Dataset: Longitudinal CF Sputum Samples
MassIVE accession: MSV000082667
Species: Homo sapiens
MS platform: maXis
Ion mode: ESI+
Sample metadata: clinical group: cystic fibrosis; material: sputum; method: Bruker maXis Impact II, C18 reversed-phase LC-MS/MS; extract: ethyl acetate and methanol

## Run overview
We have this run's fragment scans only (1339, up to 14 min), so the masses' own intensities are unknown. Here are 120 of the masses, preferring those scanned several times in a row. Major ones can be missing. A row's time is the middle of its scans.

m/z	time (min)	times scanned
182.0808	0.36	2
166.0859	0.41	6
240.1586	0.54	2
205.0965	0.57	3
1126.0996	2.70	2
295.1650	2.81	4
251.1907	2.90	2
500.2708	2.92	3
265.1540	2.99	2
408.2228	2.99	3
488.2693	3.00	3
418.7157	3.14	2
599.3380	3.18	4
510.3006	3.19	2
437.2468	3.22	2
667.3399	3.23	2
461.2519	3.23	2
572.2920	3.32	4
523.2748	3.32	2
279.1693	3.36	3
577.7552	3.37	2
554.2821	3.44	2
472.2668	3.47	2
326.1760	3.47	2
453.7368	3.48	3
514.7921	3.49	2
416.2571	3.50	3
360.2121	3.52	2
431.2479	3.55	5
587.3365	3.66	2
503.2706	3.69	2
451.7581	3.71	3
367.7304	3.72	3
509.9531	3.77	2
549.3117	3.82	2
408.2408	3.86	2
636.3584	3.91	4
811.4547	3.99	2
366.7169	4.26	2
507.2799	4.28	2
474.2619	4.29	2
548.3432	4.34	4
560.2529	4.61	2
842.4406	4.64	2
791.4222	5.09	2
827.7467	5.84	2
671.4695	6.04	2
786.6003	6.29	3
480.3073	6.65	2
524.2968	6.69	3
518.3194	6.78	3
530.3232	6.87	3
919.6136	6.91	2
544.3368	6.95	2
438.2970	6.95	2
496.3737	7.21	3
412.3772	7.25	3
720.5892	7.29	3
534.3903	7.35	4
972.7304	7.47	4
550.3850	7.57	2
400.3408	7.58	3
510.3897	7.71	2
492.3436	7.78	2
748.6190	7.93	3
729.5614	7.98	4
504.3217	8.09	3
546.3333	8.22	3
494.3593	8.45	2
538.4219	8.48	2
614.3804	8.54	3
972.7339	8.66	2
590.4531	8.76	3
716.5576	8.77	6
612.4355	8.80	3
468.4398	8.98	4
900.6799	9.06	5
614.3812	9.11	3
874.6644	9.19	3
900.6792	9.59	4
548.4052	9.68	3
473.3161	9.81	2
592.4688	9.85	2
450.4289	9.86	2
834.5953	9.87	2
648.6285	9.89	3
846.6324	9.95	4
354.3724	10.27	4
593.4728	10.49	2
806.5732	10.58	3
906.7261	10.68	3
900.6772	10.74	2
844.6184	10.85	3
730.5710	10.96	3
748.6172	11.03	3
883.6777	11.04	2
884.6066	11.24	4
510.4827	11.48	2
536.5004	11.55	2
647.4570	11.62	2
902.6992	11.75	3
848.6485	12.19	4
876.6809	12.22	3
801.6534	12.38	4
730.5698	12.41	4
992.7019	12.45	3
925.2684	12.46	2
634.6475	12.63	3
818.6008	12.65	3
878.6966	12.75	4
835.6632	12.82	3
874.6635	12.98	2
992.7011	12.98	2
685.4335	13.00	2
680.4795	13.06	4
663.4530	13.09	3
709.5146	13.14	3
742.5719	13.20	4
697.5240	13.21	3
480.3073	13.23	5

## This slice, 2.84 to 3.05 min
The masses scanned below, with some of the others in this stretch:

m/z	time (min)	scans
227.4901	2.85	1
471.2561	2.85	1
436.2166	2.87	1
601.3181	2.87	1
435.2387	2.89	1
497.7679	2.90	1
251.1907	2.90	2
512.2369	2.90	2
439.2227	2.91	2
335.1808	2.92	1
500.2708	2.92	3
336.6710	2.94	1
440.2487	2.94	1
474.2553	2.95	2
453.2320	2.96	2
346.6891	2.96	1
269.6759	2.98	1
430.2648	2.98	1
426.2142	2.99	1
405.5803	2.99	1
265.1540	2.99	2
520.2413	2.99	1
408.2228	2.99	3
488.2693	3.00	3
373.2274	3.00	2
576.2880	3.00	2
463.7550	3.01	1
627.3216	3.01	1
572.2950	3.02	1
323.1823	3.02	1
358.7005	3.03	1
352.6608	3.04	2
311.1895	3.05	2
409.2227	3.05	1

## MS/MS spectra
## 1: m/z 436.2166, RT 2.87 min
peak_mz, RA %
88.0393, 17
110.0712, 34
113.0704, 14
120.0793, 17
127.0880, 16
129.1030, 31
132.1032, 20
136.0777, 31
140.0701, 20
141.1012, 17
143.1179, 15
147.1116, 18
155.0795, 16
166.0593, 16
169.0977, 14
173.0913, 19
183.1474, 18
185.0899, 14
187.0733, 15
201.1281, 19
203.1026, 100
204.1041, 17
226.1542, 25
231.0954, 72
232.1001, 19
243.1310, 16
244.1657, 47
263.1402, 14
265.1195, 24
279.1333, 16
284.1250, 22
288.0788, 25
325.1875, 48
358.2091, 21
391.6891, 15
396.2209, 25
Fragments with one fitting formula: 173.0913 C7H13N2O3+, 143.1179 C7H15N2O+, 140.0701 C7H10NO2+, 110.0712 C5H8N3+, 88.0393 C3H6NO2+.

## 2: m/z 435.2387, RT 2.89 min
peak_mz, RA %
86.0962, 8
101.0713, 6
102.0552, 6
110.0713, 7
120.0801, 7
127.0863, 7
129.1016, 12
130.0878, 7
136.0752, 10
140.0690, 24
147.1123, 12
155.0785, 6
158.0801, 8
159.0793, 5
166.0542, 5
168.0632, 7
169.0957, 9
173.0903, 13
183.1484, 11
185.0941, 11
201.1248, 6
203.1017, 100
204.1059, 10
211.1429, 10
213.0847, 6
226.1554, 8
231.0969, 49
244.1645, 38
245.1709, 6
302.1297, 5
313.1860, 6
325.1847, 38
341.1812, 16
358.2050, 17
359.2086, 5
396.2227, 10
Probably not a sample metabolite as such: magnesium adduct ion, MgC15H38N3O8Na+.

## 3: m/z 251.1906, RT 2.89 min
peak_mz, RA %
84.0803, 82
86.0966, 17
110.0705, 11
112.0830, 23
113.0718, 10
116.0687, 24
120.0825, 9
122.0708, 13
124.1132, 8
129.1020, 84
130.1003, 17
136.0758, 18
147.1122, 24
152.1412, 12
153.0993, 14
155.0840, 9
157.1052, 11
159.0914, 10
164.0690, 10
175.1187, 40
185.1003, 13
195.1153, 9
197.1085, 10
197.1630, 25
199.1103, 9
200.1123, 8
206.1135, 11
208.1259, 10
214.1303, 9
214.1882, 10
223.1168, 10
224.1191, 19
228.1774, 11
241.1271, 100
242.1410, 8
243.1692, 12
Fragments with one fitting formula: 86.0966 C5H12N+.

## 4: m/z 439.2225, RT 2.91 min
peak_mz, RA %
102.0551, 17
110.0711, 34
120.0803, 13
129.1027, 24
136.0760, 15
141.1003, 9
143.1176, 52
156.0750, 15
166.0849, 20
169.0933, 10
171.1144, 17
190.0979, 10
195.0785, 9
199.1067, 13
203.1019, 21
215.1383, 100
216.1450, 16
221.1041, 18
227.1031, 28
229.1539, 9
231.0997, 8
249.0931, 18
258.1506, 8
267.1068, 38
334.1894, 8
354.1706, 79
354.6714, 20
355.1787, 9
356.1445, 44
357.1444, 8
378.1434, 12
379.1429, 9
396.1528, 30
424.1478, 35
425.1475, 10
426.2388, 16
Fragments with one fitting formula: 143.1176 C7H15N2O+, 136.0760 C8H10NO+, 120.0803 C8H10N+, 110.0711 C5H8N3+, 102.0551 C4H8NO2+.

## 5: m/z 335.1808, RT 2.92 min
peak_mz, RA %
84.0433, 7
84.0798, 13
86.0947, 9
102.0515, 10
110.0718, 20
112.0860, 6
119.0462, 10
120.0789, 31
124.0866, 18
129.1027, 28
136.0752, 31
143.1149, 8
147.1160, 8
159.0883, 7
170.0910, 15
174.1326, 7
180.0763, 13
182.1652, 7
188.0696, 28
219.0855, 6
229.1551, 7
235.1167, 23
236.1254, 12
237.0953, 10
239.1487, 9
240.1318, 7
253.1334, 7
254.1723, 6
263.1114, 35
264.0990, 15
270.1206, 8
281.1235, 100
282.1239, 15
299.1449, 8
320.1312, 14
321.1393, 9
Fragments with one fitting formula: 147.1160 C11H15+, 124.0866 C6H10N3+, 112.0860 C5H10N3+.

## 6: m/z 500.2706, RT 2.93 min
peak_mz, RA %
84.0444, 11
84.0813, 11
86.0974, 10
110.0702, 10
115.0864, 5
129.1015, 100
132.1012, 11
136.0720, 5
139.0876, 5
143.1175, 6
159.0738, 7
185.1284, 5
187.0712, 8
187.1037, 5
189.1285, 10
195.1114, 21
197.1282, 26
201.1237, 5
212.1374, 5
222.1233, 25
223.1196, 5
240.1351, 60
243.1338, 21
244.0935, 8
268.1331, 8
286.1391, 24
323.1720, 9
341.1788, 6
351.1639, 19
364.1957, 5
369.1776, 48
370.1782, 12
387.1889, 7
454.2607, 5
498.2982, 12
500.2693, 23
Fragments with one fitting formula: 143.1175 C7H15N2O+, 115.0864 C5H11N2O+, 84.0444 C4H6NO+.

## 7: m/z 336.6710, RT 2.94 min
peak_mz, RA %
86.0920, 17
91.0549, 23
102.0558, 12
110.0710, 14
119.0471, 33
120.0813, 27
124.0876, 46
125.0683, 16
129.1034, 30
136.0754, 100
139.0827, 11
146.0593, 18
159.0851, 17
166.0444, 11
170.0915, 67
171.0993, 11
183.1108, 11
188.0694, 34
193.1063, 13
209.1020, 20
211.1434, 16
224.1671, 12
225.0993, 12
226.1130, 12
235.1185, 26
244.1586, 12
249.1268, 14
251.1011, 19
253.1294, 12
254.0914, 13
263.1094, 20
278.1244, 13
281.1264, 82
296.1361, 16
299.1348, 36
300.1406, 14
Fragments with one fitting formula: 136.0754 C8H10NO+, 110.0710 C5H8N3+.

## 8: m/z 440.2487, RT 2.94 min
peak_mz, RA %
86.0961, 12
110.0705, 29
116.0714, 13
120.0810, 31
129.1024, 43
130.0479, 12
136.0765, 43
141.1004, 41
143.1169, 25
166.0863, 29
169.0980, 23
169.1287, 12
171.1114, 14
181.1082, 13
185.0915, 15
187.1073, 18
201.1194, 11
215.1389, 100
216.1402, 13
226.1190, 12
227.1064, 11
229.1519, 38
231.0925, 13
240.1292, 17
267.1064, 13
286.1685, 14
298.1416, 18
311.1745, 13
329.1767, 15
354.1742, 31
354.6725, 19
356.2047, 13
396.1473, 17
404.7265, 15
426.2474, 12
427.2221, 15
Fragments with one fitting formula: 166.0863 C9H12NO2+, 129.1024 C6H13N2O+, 120.0810 C8H10N+, 110.0705 C5H8N3+, 86.0961 C5H12N+.

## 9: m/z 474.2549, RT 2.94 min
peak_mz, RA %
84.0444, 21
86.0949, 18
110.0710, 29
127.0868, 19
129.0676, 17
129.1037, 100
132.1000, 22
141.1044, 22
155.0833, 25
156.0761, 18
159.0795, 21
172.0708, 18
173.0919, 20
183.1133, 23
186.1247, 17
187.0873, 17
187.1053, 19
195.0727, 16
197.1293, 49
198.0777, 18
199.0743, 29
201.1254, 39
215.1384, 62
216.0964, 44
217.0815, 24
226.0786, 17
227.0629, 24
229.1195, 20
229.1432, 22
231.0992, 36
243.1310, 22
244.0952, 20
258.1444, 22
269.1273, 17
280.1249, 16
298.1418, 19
Ion formula probably C20H36N5O8+. A better scan would help confirm this.

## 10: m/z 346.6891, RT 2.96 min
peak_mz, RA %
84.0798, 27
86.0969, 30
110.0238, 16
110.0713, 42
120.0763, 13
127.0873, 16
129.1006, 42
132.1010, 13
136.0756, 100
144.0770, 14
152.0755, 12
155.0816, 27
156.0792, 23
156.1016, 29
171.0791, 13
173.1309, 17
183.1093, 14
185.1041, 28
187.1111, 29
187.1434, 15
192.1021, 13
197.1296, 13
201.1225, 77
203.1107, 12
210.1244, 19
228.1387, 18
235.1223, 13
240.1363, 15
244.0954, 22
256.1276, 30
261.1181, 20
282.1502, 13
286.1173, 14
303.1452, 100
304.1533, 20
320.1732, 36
Fragments with one fitting formula: 136.0756 C8H10NO+, 110.0238 C5H4NO2+, 86.0969 C5H12N+.

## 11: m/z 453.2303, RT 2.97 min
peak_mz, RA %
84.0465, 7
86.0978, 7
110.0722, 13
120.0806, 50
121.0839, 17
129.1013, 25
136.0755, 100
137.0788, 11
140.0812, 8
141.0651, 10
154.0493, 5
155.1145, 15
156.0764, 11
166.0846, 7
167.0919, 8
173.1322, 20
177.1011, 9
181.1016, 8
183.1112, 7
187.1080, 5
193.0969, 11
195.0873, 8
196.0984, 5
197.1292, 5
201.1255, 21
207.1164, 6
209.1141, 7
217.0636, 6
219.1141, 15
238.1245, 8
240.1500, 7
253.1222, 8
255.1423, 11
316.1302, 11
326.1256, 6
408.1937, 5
Fragments with one fitting formula: 173.1322 C13H17+, 156.0764 C6H10N3O2+, 141.0651 C6H9N2O2+, 136.0755 C8H10NO+, 120.0806 C8H10N+.

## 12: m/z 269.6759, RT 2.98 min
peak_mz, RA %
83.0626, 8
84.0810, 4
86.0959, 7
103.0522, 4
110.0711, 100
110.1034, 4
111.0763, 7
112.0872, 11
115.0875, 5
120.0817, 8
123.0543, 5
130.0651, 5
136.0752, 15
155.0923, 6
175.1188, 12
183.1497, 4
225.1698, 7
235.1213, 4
No confident match or formula.

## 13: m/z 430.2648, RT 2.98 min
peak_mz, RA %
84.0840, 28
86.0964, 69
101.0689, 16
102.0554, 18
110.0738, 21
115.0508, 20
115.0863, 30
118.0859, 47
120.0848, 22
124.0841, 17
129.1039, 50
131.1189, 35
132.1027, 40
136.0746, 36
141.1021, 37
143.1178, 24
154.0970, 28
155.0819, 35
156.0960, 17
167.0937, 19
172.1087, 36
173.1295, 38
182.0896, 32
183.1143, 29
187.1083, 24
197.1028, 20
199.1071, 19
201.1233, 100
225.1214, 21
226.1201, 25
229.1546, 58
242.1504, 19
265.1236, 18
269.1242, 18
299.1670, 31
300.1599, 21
Fragments with one fitting formula: 154.0970 C7H12N3O+, 141.1021 C7H13N2O+, 118.0859 C5H12NO2+, 115.0863 C5H11N2O+, 86.0964 C5H12N+.

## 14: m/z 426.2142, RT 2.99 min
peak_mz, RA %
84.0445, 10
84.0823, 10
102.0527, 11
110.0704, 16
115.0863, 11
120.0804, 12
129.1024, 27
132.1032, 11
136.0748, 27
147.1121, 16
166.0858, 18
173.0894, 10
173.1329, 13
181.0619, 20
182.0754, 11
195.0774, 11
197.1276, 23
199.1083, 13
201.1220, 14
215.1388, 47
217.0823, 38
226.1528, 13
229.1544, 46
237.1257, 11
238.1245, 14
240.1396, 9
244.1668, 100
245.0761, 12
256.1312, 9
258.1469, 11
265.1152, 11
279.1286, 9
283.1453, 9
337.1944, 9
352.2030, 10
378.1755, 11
Fragments with one fitting formula: 173.1329 C13H17+, 147.1121 C6H15N2O2+, 129.1024 C6H13N2O+, 120.0804 C8H10N+, 110.0704 C5H8N3+.

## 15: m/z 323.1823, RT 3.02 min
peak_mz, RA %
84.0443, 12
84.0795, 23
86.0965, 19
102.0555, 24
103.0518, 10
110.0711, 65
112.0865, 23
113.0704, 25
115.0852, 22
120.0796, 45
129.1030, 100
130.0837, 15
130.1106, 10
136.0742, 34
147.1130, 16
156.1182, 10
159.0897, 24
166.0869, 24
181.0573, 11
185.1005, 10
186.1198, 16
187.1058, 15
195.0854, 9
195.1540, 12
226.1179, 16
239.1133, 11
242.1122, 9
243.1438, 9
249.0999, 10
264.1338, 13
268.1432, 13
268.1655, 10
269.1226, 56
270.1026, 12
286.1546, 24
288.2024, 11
Fragments with one fitting formula: 147.1130 C6H15N2O2+, 113.0704 C5H9N2O+, 112.0865 C5H10N3+, 110.0711 C5H8N3+, 86.0965 C5H12N+.

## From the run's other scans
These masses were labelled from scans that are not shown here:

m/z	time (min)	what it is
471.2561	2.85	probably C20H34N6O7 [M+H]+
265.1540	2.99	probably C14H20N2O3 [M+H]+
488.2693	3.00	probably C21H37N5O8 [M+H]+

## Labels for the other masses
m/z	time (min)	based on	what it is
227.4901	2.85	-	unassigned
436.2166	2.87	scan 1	unassigned
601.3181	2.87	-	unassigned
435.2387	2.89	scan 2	probably a magnesium adduct ion
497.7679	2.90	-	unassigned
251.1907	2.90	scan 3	unassigned
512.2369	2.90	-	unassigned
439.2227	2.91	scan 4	unassigned
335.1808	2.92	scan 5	unassigned
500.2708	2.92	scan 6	unassigned
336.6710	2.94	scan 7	unassigned
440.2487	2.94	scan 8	unassigned
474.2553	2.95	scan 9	tentatively C20H36N5O8+
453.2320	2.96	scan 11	unassigned
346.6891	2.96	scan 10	unassigned
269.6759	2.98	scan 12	unassigned
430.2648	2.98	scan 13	unassigned
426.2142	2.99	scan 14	unassigned
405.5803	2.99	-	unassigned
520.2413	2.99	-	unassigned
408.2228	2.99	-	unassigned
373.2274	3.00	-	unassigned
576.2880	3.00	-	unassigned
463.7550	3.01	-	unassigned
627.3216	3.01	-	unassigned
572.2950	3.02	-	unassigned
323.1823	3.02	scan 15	unassigned
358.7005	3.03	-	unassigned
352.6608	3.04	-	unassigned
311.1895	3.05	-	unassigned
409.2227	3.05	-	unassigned